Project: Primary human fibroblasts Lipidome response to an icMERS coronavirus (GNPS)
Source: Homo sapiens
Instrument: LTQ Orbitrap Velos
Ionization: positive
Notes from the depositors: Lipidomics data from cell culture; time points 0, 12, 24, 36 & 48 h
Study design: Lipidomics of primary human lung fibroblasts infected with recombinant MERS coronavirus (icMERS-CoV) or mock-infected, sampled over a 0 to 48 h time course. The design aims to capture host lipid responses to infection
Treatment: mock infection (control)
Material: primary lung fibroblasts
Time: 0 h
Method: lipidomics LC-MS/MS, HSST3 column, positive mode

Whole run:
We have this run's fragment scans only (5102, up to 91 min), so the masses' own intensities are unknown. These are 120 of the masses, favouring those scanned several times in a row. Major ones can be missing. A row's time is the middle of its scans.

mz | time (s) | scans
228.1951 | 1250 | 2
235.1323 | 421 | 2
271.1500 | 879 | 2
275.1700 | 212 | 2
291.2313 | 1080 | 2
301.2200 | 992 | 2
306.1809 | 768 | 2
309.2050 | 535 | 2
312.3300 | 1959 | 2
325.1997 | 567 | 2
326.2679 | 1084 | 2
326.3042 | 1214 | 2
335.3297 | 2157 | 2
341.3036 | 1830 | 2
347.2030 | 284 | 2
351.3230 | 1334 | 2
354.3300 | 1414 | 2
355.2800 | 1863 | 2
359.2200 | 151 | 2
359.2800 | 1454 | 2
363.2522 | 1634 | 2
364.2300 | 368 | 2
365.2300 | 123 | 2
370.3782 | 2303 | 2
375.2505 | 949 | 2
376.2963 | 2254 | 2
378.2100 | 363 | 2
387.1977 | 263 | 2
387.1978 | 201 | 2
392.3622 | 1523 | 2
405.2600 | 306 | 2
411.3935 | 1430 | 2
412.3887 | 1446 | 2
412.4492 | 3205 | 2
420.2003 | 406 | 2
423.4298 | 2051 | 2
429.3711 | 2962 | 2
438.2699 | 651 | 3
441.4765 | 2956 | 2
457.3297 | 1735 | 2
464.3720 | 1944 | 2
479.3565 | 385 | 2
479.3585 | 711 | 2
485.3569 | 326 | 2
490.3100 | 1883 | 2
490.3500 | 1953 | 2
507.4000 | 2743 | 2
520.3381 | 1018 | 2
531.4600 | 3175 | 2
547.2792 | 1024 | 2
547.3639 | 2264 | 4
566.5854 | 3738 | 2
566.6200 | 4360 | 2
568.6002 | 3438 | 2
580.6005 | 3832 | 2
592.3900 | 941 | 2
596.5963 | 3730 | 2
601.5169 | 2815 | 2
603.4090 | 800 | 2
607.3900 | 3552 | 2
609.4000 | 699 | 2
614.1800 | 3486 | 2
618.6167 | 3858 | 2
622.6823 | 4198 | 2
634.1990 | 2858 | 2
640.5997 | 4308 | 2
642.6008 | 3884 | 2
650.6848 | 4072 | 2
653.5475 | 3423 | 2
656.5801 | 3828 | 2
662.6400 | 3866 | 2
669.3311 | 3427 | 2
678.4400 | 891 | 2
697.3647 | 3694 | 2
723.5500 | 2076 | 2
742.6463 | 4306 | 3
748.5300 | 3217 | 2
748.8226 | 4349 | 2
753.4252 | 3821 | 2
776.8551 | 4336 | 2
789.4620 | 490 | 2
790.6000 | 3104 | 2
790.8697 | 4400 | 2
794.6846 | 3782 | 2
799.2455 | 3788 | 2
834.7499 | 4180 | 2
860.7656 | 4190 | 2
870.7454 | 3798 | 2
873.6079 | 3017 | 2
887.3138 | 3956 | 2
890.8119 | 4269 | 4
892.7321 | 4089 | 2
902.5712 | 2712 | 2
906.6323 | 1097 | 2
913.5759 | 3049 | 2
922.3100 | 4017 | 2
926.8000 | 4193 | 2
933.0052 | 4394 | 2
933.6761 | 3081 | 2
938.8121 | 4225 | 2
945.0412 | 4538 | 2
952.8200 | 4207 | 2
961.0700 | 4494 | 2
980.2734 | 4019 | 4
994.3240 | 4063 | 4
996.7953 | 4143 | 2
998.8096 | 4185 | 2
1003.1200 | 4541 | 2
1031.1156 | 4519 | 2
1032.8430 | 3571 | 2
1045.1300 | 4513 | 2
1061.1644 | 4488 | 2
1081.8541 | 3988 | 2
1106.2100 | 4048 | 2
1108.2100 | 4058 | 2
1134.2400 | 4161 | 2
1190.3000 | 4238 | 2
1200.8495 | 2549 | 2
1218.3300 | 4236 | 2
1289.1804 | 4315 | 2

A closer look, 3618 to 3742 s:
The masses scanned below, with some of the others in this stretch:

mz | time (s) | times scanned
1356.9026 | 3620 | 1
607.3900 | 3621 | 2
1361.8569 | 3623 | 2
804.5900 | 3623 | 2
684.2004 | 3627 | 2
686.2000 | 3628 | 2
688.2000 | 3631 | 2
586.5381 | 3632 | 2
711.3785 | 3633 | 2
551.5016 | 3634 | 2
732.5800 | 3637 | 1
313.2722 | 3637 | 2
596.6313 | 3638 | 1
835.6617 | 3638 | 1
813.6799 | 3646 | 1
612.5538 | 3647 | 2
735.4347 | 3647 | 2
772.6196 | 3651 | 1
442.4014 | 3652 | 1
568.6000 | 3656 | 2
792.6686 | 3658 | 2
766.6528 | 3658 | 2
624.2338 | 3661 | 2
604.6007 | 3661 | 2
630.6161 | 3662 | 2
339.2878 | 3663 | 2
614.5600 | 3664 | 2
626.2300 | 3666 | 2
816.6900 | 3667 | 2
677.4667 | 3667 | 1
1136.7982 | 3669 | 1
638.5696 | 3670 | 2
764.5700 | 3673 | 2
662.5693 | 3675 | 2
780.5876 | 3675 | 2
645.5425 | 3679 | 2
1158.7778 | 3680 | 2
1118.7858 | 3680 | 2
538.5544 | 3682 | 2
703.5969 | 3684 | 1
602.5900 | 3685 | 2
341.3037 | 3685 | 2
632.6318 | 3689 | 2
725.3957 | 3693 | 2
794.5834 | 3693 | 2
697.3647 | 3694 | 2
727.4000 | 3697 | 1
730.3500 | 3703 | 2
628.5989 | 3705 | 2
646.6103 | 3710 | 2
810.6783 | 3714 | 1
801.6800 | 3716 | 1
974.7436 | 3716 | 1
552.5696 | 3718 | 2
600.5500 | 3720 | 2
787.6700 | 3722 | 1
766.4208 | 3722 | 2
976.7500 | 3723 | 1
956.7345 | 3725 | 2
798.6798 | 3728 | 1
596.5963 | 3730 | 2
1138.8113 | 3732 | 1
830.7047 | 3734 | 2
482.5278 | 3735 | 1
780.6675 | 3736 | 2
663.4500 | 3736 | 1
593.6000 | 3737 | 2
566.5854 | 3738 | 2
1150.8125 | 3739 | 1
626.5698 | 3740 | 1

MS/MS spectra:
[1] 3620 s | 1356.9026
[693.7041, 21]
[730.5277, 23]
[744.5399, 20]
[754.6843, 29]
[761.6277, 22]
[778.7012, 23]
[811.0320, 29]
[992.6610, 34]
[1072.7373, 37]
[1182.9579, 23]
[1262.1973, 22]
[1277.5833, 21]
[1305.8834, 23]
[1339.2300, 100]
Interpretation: Ion formula probably C68H130N3O23+. Another ion of the same compound would help confirm this. Some main peaks are unassigned, so the spectrum may be mixed.

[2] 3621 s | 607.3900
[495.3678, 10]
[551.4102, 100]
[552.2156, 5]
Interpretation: Ion formula probably C38H56O4P+. A better scan would help confirm this.

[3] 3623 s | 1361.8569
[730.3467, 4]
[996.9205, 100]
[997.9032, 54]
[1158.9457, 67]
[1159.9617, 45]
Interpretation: [M+Na]+ of C68H126N2O23; a weak lead is CCCCCCCCCCCCCC=CC(O)C(COC1OC(CO)C(OC2OC(CO)C(OC3OC(CO)C(O)C(O)C3NC(C)=O)C(OC3OC(CO)C(O)C(O)C3O)C2O)C(O)C1O)NC(=O)CCCCCCCCCCCCCCCCCCCCCCC or something close to it. A better scan would help confirm this.

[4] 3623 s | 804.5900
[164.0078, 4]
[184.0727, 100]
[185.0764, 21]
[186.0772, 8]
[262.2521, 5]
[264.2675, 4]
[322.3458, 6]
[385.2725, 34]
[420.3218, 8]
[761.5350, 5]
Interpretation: Ion formula C47H83NO7P+; adduct and structure open. Likely class: Glycerophospholipids.
Peak assignments: 184.0727 C5H15NO4P+; 262.2521 C18H32N+; 264.2675 C18H34N+; 322.3458 C22H44N+; 420.3218 C22H47NO4P+

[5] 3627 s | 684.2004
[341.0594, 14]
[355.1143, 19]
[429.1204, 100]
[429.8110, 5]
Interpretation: Likely siloxane background ion. A better scan would help confirm this.

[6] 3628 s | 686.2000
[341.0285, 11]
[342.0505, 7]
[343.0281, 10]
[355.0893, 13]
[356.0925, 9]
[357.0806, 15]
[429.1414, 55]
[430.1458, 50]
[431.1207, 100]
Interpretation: Likely siloxane background ion. A better scan would help confirm this.

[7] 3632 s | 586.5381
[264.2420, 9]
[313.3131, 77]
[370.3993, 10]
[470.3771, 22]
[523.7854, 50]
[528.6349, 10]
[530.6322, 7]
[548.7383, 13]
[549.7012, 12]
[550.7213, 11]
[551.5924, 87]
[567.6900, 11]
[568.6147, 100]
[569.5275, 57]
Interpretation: Ion formula probably C35H72NO5+. A better scan would help confirm this. Some main peaks are unassigned, so the spectrum may be mixed.

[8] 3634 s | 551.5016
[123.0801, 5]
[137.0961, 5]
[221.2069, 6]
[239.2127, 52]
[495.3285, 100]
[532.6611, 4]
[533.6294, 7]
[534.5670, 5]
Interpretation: Ion formula C35H67O4+; adduct and structure open. A better scan would help confirm this.

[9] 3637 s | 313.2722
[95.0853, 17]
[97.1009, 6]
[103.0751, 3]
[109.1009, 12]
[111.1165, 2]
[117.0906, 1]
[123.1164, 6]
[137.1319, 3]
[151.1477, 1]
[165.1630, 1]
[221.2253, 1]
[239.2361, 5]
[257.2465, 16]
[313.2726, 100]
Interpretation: Probably MG 16:0, C19H38O4, as [M+H-H2O]+.
Peak assignments: 95.0853 C7H11+; 97.1009 C7H13+; 103.0751 C5H11O2+; 109.1009 C8H13+; 111.1165 C8H15+; 117.0906 C6H13O2+; 123.1164 C9H15+; 137.1319 C10H17+; 151.1477 C11H19+; 165.1630 C12H21+; 221.2253 C16H29+ (loss of C3H8O3); 239.2361 C16H31O+ (loss of C3H6O2); 257.2465 C16H33O2+ (loss of C3H4O); 313.2726 precursor

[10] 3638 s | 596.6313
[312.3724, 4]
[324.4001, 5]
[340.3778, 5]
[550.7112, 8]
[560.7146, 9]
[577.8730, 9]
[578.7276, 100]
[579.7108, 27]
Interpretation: Likely inorganic or metal-containing ion.

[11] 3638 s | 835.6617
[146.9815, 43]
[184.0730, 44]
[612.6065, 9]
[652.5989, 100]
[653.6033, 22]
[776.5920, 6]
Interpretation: Likely formula C47H93N2O6P ([M+Na]+, ion C47H93N2NaO6P+). Likely class: Sphingolipids.
Peak assignments: 146.9815 C2H5NaO4P+; 776.5920 C44H84NNaO6P+ (loss of C3H9N)

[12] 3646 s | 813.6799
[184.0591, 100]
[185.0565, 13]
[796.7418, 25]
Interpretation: Ion formula probably C47H94N2O6P+.

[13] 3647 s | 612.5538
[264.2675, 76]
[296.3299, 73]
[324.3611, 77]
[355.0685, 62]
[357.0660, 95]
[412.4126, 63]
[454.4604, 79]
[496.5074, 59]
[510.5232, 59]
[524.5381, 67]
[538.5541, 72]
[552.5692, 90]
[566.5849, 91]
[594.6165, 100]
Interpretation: Ion formula C37H74NO5+; adduct and structure open.
Peak assignments: 264.2675 C18H34N+; 296.3299 C20H42N+; 324.3611 C22H46N+; 412.4126 C26H54NO2+; 454.4604 C29H60NO2+; 496.5074 C32H66NO2+; 510.5232 C33H68NO2+; 524.5381 C34H70NO2+ (loss of C3H4O3); 538.5541 C35H72NO2+ (loss of C2H2O3)

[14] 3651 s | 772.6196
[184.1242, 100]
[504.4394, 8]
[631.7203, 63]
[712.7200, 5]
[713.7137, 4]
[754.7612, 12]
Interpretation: Tentatively the lipid PC 36:0 (C44H88NO8P, [M+H-H2O]+).
Peak assignments: 504.4394 C32H58NO3+

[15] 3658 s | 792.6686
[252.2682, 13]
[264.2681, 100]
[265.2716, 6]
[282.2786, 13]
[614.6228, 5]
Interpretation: Tentatively the lipid HexCer 42:2;O2 (C48H91NO8, [M+H-H2O]+).
Peak assignments: 252.2682 C17H34N+; 264.2681 C18H34N+; 282.2786 C18H36NO+; 614.6228 C42H80NO+

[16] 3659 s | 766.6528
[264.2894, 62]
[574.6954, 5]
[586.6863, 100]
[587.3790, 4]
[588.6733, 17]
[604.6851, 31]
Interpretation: Ion formula C46H88NO7+; adduct and structure open. A better scan would help confirm this. Some main peaks are unassigned, so the spectrum may be mixed.

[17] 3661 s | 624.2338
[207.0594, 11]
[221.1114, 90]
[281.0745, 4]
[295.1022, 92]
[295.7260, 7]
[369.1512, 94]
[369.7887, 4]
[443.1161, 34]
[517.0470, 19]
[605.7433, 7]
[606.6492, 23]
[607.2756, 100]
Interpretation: Likely siloxane background ion. A better scan would help confirm this.

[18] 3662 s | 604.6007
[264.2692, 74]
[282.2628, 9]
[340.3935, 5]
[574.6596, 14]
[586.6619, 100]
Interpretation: ceramide; Cer 18:1;O2/22:0; C40H79NO3; [M+H-H2O]+.
Peak assignments: 264.2692 C18H34N+; 340.3935 C23H50N+

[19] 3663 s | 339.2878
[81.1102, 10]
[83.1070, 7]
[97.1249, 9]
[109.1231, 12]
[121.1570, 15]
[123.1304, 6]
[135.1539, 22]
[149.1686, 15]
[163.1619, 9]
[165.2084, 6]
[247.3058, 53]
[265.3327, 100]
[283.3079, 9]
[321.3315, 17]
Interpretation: Ion formula C21H39O3+; adduct and structure open. A better scan would help confirm this. Some main peaks are unassigned, so the spectrum may be mixed.

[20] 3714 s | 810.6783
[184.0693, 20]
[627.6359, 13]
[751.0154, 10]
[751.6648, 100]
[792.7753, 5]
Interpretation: Tentatively the lipid HexCer 42:2;O2 (C48H91NO8, [M+H]+). A better scan would help confirm this.

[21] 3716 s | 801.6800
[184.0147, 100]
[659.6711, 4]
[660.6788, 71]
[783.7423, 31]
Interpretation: Probably PE-Cer 44:1;O2, C46H93N2O6P, as [M+H]+.
Peak assignments: 184.0147 C7H7NO3P+; 659.6711 C45H87O2+

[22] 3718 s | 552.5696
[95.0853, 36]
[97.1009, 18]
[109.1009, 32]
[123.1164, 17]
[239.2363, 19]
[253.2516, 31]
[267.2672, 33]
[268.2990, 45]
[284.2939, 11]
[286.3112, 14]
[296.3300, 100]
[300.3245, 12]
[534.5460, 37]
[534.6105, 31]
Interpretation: Likely formula C36H73NO2 ([M+H]+, ion C36H74NO2+).
Candidates for C36H73NO2 [M+H]+, with the chance of each: N-(1-hydroxyoctadecan-2-yl)octadecanamide, CCCCCCCCCCCCCCCCCC(=O)NC(CO)CCCCCCCCCCCCCCCC (0.06); N-hydroxy-N-octadecyloctadecanamide, CCCCCCCCCCCCCCCCCCN(O)C(=O)CCCCCCCCCCCCCCCCC (0.05); none of these (0.89)
Peak assignments: 95.0853 C7H11+; 97.1009 C7H13+; 109.1009 C8H13+; 123.1164 C9H15+; 239.2363 C16H31O+; 253.2516 C17H33O+; 267.2672 C18H35O+; 268.2990 C18H38N+; 284.2939 C18H38NO+; 286.3112 C18H40NO+; 296.3300 C20H42N+; 300.3245 C19H42NO+

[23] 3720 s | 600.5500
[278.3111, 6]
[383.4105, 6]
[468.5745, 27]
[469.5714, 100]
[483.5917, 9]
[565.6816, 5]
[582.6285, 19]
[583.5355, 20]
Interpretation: Likely inorganic or metal-containing ion.

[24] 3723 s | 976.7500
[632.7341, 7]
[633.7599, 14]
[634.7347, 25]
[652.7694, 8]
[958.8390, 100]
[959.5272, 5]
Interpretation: Ion formula C54H104NO13+; adduct and structure open. What was isolated is the M+2 isotope of that ion.

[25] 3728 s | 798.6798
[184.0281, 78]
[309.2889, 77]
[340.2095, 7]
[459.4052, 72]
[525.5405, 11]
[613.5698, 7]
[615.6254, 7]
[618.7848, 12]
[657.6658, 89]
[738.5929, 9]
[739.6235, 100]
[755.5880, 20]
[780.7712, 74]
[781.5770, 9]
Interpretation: Ion formula C47H92NO8+; adduct and structure open. A better scan would help confirm this. Some main peaks are unassigned, so the spectrum may be mixed.

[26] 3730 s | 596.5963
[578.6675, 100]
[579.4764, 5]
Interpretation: Ion formula C38H78NO3+; adduct and structure open. A better scan would help confirm this. Some main peaks are unassigned, so the spectrum may be mixed.

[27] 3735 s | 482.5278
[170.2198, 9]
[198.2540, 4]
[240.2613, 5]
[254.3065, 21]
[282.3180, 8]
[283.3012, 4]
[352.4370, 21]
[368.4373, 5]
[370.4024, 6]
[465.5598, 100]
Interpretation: Ion formula probably C32H68NO+. A better scan would help confirm this. Some main peaks are unassigned, so the spectrum may be mixed.

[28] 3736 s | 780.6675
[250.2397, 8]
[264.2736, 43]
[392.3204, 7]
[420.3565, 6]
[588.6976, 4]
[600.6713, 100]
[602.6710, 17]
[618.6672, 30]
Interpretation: Ion formula probably C47H90NO7+.

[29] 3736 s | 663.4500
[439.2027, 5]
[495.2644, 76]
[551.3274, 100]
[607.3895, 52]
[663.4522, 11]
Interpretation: [M+H]+ of C42H63O4P; probably Tris(2,4-di-tert-butylphenyl)phosphate, CC(C)(C)c1ccc(OP(=O)(Oc2ccc(C(C)(C)C)cc2C(C)(C)C)Oc2ccc(C(C)(C)C)cc2C(C)(C)C)c(C(C)(C)C)c1 or a near isomer.
Candidates for C42H63O4P [M+H]+, with the chance of each: Tris(2,4-di-tert-butylphenyl)phosphate, CC(C)(C)c1ccc(OP(=O)(Oc2ccc(C(C)(C)C)cc2C(C)(C)C)Oc2ccc(C(C)(C)C)cc2C(C)(C)C)c(C(C)(C)C)c1 (0.40); tris(3,5-ditert-butylphenyl) phosphate, CC(C)(C)c1cc(OP(=O)(Oc2cc(C(C)(C)C)cc(C(C)(C)C)c2)Oc2cc(C(C)(C)C)cc(C(C)(C)C)c2)cc(C(C)(C)C)c1 (0.04); none of these (0.56)
Peak assignments: 439.2027 C26H32O4P+; 495.2644 C30H40O4P+; 551.3274 C34H48O4P+; 607.3895 C38H56O4P+ (loss of C4H8); 663.4522 precursor

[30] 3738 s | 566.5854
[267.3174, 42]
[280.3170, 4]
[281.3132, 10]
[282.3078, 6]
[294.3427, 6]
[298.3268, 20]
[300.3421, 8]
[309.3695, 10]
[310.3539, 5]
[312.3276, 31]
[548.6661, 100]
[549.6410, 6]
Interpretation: Ion formula C37H76NO2+; adduct and structure open. A better scan would help confirm this. Some main peaks are unassigned, so the spectrum may be mixed.

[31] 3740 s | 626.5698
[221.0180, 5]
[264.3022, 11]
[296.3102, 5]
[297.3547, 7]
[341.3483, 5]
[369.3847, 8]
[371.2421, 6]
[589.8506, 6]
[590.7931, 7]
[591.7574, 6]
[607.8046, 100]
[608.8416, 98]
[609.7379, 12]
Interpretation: Likely inorganic or metal-containing ion.

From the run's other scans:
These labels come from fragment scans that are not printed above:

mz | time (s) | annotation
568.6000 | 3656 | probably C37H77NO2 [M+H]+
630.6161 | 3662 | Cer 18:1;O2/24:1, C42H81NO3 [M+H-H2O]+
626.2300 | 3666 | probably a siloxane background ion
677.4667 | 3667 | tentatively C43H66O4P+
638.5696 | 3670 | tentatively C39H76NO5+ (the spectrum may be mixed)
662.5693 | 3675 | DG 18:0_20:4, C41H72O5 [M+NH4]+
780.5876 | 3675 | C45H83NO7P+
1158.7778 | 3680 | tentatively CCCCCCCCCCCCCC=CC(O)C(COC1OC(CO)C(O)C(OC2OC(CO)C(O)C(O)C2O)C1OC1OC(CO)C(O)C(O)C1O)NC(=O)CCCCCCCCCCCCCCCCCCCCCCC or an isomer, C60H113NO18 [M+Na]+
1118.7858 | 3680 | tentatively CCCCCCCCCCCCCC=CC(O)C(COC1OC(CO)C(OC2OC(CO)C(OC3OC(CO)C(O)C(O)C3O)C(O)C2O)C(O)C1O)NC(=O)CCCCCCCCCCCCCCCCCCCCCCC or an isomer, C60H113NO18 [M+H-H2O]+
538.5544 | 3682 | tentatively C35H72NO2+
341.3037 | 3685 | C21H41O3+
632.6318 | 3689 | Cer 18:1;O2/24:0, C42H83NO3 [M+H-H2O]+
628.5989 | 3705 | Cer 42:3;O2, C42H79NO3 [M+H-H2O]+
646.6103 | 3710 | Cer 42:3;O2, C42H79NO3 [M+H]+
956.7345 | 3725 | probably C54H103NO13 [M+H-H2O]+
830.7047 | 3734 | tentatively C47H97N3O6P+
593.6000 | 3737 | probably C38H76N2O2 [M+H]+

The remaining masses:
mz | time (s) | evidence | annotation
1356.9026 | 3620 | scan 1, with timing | probably [M+NH4]+ of the molecule that gives 1361.8569 (C68H126N2O23)
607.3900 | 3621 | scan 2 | tentatively C38H56O4P+
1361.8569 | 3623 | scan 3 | tentatively CCCCCCCCCCCCCC=CC(O)C(COC1OC(CO)C(OC2OC(CO)C(OC3OC(CO)C(O)C(O)C3NC(C)=O)C(OC3OC(CO)C(O)C(O)C3O)C2O)C(O)C1O)NC(=O)CCCCCCCCCCCCCCCCCCCCCCC or an isomer, C68H126N2O23 [M+Na]+
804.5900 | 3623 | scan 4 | C47H83NO7P+
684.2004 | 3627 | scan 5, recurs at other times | probably a siloxane background ion (perhaps background, or a peak's tail)
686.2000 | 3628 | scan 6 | probably a siloxane background ion
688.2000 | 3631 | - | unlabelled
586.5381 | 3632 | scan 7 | tentatively C35H72NO5+ (the spectrum may be mixed)
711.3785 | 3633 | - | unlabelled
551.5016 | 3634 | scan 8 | probably C35H67O4+
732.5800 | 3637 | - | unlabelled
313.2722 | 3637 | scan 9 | likely MG 16:0, C19H38O4 [M+H-H2O]+
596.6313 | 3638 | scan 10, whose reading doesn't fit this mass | unlabelled
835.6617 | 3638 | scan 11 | probably C47H93N2O6P [M+Na]+
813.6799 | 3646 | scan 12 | tentatively C47H94N2O6P+
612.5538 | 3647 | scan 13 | C37H74NO5+
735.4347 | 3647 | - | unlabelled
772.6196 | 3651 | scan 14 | tentatively PC 36:0, C44H88NO8P [M+H-H2O]+
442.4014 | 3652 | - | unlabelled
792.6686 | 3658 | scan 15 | tentatively HexCer 42:2;O2, C48H91NO8 [M+H-H2O]+
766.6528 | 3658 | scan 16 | probably C46H88NO7+ (the spectrum may be mixed)
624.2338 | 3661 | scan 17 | probably a siloxane background ion
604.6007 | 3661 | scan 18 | Cer 18:1;O2/22:0, C40H79NO3 [M+H-H2O]+
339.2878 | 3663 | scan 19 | probably C21H39O3+ (the spectrum may be mixed)
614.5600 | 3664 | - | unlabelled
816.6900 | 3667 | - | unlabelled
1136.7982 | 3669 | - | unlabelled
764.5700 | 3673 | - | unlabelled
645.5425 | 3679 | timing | probably [M+H]+ of the molecule that gives 662.5693 (DG 18:0_20:4)
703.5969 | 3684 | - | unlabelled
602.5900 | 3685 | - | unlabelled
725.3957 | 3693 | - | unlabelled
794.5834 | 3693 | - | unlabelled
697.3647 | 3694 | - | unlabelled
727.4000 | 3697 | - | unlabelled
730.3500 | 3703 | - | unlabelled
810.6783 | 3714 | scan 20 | tentatively HexCer 42:2;O2, C48H91NO8 [M+H]+
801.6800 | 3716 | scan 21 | likely PE-Cer 44:1;O2, C46H93N2O6P [M+H]+
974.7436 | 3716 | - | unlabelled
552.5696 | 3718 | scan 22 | probably C36H73NO2 [M+H]+
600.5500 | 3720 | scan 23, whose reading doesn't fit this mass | unlabelled
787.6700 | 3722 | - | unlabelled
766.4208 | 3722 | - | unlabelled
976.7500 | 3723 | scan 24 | perhaps an isotope peak of C54H104NO13+
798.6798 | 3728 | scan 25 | probably C47H92NO8+ (the spectrum may be mixed)
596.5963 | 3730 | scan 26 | probably C38H78NO3+ (the spectrum may be mixed)
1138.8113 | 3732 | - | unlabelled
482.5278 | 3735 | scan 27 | tentatively C32H68NO+ (the spectrum may be mixed)
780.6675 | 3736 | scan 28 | tentatively C47H90NO7+
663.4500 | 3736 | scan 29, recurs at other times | likely Tris(2,4-di-tert-butylphenyl)phosphate or an isomer, C42H63O4P [M+H]+, usually a lab contaminant (perhaps background, or a peak's tail)
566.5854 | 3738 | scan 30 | probably C37H76NO2+ (the spectrum may be mixed)
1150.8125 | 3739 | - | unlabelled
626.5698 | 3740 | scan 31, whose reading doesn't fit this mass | unlabelled

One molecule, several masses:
- At 3623 s, 2 masses probably come from one molecule, tentatively CCCCCCCCCCCCCC=CC(O)C(COC1OC(CO)C(OC2OC(CO)C(OC3OC(CO)C(O)C(O)C3NC(C)=O)C(OC3OC(CO)C(O)C(O)C3O)C2O)C(O)C1O)NC(=O)CCCCCCCCCCCCCCCCCCCCCCC or an isomer (C68H126N2O23): 1361.8569 [M+Na]+ and 1356.9026 [M+NH4]+.
- At 3675 s, 2 masses probably come from one molecule, DG 18:0_20:4 (C41H72O5): 662.5693 [M+NH4]+ and 645.5425 [M+H]+.